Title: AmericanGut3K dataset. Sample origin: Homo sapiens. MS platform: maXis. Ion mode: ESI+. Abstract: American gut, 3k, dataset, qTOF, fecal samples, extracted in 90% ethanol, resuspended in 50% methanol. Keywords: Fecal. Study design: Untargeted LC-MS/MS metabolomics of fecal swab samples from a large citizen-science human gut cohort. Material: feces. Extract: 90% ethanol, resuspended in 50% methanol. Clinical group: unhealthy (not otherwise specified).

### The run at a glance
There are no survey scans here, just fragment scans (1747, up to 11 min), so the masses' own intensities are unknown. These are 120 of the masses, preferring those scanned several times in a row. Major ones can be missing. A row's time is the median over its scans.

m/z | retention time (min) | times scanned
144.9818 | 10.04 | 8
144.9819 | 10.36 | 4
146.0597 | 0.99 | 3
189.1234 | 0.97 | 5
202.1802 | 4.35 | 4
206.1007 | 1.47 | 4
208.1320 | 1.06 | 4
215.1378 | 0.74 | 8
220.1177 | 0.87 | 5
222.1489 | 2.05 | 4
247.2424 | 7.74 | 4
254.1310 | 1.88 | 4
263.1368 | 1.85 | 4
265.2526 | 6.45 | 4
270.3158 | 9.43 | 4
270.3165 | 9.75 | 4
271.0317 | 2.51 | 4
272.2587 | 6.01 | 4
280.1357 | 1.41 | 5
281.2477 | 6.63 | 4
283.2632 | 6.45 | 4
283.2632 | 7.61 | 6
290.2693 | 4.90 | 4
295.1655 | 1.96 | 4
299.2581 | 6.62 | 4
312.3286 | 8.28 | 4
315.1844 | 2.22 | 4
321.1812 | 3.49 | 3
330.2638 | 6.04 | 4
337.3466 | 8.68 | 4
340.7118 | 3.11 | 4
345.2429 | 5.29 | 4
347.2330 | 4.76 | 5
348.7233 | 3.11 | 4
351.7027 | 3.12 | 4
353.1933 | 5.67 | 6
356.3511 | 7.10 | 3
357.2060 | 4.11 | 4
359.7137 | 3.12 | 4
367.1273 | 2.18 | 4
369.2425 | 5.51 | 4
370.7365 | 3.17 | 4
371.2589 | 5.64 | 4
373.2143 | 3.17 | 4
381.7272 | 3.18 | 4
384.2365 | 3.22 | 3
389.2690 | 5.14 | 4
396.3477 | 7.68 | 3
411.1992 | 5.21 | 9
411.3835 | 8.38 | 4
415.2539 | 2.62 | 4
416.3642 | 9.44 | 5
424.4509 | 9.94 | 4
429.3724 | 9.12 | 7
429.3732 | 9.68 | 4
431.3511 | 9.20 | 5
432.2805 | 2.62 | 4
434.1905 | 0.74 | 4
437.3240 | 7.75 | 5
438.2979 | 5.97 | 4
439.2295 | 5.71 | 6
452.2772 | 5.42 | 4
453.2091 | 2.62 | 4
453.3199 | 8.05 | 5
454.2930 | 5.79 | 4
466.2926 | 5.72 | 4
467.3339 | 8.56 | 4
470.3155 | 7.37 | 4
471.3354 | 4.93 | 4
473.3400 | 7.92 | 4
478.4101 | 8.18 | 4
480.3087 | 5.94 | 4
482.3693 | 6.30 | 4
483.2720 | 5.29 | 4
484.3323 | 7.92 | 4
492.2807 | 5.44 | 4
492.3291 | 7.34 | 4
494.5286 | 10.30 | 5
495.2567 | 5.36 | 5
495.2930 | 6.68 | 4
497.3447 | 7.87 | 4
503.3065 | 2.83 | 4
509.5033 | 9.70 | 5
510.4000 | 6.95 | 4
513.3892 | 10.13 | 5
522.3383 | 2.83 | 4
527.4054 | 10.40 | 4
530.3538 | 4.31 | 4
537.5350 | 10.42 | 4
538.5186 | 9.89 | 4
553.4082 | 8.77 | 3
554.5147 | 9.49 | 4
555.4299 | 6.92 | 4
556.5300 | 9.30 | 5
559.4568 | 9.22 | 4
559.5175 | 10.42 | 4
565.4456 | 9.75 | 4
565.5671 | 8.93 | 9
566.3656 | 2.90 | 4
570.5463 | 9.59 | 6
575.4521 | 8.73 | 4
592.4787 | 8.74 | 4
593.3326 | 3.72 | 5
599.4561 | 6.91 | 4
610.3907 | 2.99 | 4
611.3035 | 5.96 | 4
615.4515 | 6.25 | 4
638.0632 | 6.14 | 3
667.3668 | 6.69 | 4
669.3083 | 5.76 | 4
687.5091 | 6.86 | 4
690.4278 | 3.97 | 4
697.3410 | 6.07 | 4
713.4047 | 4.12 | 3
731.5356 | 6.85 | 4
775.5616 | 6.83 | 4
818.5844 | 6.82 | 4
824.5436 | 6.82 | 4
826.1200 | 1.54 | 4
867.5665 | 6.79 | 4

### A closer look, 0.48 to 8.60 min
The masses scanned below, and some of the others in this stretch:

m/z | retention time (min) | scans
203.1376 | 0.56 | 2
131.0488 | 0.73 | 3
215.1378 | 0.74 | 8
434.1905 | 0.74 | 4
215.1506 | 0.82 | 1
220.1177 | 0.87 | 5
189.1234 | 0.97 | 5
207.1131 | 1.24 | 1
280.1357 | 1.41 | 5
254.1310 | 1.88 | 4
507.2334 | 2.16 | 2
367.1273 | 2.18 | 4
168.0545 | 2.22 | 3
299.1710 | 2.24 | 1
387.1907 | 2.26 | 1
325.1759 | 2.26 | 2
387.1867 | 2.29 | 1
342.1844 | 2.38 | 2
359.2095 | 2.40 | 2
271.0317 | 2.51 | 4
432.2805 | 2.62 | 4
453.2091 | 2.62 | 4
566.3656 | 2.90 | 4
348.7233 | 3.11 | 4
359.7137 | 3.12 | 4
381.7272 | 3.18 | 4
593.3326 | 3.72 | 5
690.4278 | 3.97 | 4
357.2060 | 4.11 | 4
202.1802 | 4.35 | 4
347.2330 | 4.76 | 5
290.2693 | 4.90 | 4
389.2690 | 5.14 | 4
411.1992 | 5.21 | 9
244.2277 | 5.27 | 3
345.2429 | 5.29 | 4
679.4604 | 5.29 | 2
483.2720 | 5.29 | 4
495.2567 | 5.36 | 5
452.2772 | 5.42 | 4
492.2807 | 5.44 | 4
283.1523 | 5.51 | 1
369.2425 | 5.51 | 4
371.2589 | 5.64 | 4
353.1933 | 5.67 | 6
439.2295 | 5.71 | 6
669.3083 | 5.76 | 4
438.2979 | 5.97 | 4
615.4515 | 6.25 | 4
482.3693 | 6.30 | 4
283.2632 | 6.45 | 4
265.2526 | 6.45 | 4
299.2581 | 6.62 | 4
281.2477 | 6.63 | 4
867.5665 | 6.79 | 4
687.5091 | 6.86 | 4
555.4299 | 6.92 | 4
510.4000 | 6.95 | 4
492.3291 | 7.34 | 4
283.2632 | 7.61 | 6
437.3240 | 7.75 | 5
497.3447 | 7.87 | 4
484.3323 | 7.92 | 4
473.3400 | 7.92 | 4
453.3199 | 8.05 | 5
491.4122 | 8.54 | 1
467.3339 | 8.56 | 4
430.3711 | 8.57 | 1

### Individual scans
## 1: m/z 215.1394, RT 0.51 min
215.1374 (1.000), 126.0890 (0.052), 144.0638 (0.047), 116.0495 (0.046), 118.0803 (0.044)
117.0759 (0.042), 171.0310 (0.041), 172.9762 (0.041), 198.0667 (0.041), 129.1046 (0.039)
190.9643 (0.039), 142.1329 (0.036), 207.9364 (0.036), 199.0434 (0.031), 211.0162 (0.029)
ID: Tentative composition C10H19N2O3+. This scan alone may not settle the call.

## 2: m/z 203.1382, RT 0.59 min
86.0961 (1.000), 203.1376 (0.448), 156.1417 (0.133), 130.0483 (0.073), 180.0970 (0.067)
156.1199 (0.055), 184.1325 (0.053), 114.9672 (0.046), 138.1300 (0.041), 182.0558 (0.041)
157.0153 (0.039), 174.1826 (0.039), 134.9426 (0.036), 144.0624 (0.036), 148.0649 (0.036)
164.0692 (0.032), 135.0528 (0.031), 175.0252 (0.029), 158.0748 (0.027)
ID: Likely formula C9H18N2O3 ([M+H]+, ion C9H19N2O3+). This scan alone may not settle the call.
Peak assignments:
  203.1376 = C9H19N2O3+ (precursor)
  86.0961 = C5H12N+

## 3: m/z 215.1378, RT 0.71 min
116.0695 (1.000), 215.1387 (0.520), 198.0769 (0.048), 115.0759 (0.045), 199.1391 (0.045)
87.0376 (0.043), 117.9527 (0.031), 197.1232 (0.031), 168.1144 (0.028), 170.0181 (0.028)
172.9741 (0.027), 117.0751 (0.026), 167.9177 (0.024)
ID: Likely formula C10H18N2O3 ([M+H]+, ion C10H19N2O3+). This scan alone may not settle the call.
Peak assignments:
  215.1387 = C10H19N2O3+ (precursor)
  116.0695 = C5H10NO2+ loss of C5H9NO
  115.0759 = C6H11O2+

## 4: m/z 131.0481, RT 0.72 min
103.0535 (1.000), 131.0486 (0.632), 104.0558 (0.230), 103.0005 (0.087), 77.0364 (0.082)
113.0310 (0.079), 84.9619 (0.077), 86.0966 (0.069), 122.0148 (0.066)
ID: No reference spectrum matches. Formula: undetermined. Neutral losses: CO to 103.0535. Low-mass fragments fit 103.0535 C8H7+.

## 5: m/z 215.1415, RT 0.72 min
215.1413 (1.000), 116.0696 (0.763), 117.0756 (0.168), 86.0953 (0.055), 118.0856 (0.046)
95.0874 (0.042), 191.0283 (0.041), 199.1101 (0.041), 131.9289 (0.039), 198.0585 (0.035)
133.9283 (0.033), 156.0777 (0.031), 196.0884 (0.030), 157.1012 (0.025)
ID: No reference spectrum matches. Formula: undetermined.

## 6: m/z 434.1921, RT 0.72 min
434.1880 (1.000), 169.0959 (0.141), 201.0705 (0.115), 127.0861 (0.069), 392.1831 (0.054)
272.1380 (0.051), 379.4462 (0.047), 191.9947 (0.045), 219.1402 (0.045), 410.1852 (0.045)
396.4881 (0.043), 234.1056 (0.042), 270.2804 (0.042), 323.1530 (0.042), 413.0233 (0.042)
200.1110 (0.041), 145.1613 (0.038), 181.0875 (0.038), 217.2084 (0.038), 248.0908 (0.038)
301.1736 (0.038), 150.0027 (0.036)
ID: Tentative composition C25H28N3O2S+. This scan alone may not settle the call.

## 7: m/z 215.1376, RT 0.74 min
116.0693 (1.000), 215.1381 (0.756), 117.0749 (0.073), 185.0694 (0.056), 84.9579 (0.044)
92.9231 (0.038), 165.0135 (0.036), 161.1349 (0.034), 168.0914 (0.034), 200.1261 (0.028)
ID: Likely formula C10H18N2O3 ([M+H]+, ion C10H19N2O3+). This scan alone may not settle the call.
Peak assignments:
  215.1381 = C10H19N2O3+ (precursor)
  116.0693 = C5H10NO2+ loss of C5H9NO

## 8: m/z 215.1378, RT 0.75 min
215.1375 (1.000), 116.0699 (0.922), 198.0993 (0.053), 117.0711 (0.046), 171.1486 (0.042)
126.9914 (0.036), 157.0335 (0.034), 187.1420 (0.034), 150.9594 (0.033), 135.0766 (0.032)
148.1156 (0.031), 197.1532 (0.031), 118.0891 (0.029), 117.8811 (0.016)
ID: Likely formula C10H18N2O3 ([M+H]+, ion C10H19N2O3+). This scan alone may not settle the call.
Peak assignments:
  215.1375 = C10H19N2O3+ (precursor)
  171.1486 = C9H19N2O+ loss of CO2
  116.0699 = C5H10NO2+ loss of C5H9NO

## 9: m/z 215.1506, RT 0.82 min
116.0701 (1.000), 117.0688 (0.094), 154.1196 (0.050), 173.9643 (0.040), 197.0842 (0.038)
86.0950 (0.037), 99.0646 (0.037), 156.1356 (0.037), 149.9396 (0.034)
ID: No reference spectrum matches. Tentative formulas, best first: C9H19N4O2+, score 0.21. Low-mass fragments fit 116.0701 C5H10NO2+.

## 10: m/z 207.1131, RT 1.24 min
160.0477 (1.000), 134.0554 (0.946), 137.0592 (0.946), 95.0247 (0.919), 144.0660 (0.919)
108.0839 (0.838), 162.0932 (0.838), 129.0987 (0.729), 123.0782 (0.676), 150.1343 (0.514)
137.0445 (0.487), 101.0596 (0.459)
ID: Tentative composition C11H15N2O2+. Some main peaks are unassigned, so the spectrum may be mixed.

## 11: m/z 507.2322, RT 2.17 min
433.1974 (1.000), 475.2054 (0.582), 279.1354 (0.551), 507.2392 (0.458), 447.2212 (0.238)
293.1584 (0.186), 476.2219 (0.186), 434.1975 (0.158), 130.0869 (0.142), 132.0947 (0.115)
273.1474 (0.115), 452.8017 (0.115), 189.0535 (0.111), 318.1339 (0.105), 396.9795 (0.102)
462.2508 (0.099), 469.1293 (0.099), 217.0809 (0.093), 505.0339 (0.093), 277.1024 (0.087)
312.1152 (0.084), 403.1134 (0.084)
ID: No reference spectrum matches. Formula: undetermined. Neutral losses: CH4O to 475.2054. Low-mass fragments fit 130.0869 C6H12NO2+.

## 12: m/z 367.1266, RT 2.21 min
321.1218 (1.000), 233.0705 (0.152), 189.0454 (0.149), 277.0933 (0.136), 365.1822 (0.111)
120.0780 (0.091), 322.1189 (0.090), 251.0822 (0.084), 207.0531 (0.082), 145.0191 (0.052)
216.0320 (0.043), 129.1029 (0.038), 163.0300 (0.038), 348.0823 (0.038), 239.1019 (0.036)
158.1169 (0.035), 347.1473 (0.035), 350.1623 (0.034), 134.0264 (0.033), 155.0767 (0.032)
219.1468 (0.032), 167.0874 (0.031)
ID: Tentative composition C20H19N2O5+. This scan alone may not settle the call.
Peak assignments:
  321.1218 = C19H17N2O3+ loss of CH2O2
  277.0933 = C14H15NO5+•
  251.0822 = C15H11N2O2+
  233.0705 = C15H9N2O+

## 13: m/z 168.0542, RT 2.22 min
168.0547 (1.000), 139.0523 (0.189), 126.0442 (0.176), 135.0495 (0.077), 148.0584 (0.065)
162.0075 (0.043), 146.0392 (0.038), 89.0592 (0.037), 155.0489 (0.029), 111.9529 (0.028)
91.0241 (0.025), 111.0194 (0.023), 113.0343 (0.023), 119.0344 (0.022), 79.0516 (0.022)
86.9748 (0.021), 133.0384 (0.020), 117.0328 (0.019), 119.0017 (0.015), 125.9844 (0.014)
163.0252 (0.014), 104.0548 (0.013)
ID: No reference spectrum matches. Formula: undetermined. Neutral losses: C2H2O to 126.0442. Low-mass fragments fit 89.0592 C4H9O2+. Commonly read as 89.0592 (polyethylene glycol unit), though other structures fit.

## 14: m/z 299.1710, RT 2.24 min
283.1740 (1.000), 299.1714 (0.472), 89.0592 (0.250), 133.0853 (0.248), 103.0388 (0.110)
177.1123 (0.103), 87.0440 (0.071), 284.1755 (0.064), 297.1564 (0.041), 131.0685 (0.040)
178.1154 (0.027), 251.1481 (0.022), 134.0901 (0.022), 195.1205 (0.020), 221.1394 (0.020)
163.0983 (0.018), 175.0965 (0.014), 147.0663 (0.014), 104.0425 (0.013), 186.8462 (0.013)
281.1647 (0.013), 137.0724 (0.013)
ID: Tentative composition C13H23N4O4+. This ion alone may not settle the call.

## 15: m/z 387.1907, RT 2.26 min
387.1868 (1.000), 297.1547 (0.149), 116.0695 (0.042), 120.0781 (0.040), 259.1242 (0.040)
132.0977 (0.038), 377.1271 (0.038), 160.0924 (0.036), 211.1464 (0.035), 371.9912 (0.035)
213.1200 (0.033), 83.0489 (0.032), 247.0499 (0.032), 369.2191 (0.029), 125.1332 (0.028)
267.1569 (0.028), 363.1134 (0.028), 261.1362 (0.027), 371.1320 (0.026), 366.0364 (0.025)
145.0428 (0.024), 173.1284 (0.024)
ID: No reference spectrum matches. Formula: undetermined. Low-mass fragments fit 116.0695 C5H10NO2+.

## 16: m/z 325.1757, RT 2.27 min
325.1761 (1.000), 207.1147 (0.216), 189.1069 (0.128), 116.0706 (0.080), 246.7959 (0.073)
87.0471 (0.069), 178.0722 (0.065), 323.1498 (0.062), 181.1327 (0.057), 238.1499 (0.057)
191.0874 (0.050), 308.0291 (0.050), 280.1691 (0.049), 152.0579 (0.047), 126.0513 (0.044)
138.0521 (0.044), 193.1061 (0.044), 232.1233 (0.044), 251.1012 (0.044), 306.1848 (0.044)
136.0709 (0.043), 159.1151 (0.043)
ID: Tentative composition C16H25N2O5+. This scan alone may not settle the call.

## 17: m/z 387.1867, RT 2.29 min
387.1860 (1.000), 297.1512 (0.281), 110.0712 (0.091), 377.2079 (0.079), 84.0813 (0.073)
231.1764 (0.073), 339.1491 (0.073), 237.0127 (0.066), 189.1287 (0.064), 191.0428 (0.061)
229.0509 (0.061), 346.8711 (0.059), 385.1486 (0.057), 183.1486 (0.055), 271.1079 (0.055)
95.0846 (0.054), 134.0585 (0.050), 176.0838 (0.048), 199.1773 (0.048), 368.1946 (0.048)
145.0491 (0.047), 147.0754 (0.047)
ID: Tentative composition C16H27N4O7+. This scan alone may not settle the call.
Peak assignments:
  387.1860 = C16H27N4O7+ (precursor)
  271.1079 = C15H15N2O3+
  183.1486 = C10H19N2O+
  176.0838 = C11H12O2+•
  147.0754 = C5H11N2O3+
  145.0491 = C6H9O4+
  134.0585 = C6H6N4+•
  110.0712 = C5H8N3+
  95.0846 = C7H11+
  84.0813 = C5H10N+

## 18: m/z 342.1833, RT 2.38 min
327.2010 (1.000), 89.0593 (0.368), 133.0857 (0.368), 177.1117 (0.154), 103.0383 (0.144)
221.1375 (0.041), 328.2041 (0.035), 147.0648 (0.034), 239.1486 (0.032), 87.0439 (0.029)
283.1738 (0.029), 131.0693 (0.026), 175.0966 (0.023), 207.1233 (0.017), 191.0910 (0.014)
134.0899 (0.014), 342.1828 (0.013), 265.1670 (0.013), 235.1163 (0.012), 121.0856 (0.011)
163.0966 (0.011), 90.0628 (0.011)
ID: Probably not a sample metabolite as such: magnesium adduct ion, MgC18H28N3S+.

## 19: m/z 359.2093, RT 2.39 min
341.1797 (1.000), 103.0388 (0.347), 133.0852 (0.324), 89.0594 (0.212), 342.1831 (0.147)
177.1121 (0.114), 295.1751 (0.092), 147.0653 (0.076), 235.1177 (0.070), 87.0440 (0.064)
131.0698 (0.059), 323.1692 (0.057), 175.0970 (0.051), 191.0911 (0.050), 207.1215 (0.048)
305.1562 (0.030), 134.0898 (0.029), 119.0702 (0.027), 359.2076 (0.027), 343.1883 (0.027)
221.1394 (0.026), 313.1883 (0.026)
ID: Probably not a sample metabolite as such: magnesium adduct ion, MgC17H35O4S+.

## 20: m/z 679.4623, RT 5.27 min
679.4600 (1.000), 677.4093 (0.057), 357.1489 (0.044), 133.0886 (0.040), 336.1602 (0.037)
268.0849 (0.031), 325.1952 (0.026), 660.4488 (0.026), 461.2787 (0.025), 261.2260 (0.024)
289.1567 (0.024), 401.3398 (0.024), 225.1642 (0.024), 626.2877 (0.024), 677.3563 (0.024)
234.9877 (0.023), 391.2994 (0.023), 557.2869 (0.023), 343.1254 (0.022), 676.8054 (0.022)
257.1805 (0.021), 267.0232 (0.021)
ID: Tentative composition C33H68NaO12+. This ion alone may not settle the call.

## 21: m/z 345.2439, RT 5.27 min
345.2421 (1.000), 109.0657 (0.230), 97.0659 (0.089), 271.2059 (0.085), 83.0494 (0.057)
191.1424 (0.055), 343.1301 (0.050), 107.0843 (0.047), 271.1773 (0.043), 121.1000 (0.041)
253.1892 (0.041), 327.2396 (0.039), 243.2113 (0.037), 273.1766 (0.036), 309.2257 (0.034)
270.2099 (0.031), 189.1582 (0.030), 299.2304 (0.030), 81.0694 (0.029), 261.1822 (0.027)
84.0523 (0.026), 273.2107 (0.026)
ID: Composition C22H33O3+; not identified further.

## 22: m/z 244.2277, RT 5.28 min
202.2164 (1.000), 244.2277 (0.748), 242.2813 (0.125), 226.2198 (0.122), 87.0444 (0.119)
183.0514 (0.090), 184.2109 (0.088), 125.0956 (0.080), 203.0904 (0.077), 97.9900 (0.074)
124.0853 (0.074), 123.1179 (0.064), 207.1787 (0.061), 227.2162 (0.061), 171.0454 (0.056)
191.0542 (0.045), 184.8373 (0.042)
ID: Likely formula C14H29NO2 ([M+H]+, ion C14H30NO2+). This scan alone may not settle the call.
Peak assignments:
  244.2277 = C14H30NO2+ (precursor)
  202.2164 = C12H28NO+ loss of C2H2O
  125.0956 = C8H13O+
  87.0444 = C4H7O2+
Structure candidates for C14H29NO2 [M+H]+, most likely first:
  0.31 N-lauroylethanolamine, CCCCCCCCCCCC(=O)NCCO
  0.69 none of these

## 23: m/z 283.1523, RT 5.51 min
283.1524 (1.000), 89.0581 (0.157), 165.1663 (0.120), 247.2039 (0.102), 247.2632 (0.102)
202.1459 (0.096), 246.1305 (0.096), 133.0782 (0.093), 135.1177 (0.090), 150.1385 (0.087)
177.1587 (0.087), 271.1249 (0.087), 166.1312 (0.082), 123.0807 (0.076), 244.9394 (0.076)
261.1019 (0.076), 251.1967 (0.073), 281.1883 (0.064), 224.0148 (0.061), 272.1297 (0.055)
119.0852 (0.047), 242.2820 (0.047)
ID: Tentative composition C15H23O5+. This spectrum alone may not be enough to confirm it.

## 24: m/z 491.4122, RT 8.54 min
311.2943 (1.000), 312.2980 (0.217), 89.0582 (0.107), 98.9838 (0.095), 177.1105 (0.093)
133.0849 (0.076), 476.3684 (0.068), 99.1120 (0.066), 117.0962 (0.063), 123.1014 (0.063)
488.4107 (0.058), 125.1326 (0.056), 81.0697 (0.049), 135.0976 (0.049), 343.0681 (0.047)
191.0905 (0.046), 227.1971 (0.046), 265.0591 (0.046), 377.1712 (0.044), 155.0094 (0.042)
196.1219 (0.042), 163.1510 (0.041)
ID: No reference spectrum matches. Tentative formulas, best first: C31H55O4+, score 0.15. Low-mass fragments fit 125.1326 C9H17+.

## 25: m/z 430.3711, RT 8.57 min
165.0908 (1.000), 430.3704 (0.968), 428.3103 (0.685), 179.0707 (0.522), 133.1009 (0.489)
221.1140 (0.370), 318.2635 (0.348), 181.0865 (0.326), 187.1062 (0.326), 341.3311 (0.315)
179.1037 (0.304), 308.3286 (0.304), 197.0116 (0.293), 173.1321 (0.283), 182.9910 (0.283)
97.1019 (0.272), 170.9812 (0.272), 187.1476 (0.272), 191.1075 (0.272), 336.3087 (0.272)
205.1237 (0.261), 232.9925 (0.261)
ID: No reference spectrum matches. Formula: undetermined. Low-mass fragments fit 173.1321 C13H17+, 133.1009 C10H13+, 97.1019 C7H13+.

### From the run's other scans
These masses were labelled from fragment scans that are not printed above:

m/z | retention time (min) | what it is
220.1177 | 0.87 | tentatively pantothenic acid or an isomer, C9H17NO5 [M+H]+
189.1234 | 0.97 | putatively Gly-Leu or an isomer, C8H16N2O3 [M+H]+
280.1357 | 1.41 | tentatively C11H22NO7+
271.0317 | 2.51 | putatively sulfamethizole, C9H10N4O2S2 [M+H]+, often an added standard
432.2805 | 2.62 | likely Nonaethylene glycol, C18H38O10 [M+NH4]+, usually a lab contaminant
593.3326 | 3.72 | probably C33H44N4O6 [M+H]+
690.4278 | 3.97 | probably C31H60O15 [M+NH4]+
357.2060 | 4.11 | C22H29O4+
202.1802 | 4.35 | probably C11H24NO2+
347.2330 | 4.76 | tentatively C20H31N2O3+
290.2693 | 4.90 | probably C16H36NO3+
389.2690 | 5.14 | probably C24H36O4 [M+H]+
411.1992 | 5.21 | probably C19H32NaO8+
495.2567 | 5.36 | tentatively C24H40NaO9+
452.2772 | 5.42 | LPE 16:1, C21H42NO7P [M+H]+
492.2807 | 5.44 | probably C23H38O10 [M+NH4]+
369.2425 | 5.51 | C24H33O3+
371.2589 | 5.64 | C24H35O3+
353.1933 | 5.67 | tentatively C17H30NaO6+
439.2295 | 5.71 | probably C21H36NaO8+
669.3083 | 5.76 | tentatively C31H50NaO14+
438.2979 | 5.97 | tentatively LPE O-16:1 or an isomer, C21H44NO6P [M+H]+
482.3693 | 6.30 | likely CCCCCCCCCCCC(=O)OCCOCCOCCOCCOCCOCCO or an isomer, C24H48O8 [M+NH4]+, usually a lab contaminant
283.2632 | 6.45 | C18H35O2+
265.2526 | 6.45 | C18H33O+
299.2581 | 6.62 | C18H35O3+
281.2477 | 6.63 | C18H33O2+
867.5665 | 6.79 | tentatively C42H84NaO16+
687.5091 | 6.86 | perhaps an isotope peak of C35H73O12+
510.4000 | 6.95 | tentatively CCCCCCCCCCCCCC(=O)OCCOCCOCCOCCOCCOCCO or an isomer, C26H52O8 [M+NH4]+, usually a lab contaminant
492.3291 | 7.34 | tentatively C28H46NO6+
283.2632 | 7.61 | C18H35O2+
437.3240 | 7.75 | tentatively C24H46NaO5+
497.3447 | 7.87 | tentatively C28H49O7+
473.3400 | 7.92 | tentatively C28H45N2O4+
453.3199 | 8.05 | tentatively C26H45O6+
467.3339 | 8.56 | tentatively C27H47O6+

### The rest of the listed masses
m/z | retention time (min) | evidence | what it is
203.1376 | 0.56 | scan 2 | probably C9H18N2O3 [M+H]+
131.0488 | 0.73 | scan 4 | no label
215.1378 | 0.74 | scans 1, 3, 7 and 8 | probably C10H18N2O3 [M+H]+
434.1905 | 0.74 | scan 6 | tentatively C25H28N3O2S+
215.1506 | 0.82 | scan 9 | no label
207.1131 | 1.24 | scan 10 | tentatively C11H15N2O2+ (the spectrum may be mixed)
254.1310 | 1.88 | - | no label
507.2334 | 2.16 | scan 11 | no label
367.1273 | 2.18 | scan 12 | tentatively C20H19N2O5+
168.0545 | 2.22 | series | likely a PEG-type polymer or detergent, one of a series with steps of C2H4O
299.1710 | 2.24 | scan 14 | tentatively C13H23N4O4+
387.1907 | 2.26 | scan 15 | no label
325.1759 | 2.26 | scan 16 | tentatively C16H25N2O5+
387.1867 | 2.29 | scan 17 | tentatively C16H27N4O7+
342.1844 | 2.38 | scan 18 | probably a magnesium adduct ion, in a PEG-type series, so probably a contaminant
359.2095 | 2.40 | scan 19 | probably a magnesium adduct ion, in a PEG-type series, so probably a contaminant
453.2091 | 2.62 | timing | probably [M+K]+ of the molecule that gives 432.2805 (likely Nonaethylene glycol), usually a lab contaminant
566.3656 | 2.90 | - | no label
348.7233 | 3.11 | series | likely a PEG-type polymer or detergent, one of a series with steps of C2H4O
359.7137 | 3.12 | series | likely a PEG-type polymer or detergent, one of a series with steps of C2H4O
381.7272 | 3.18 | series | likely a PEG-type polymer or detergent, one of a series with steps of C2H4O
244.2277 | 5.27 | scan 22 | probably C14H29NO2 [M+H]+
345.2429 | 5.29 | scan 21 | probably C22H33O3+
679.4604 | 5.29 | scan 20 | tentatively C33H68NaO12+
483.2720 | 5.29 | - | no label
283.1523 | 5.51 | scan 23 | tentatively C15H23O5+
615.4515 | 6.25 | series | likely a PEG-type polymer or detergent, one of a series with steps of C2H4O
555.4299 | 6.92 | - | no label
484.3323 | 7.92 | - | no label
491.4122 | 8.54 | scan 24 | no label
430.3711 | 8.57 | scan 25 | no label

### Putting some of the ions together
- At 2.62 min, 2 masses probably come from one molecule, likely Nonaethylene glycol (C18H38O10), usually a lab contaminant: 432.2805 [M+NH4]+ and 453.2091 [M+K]+.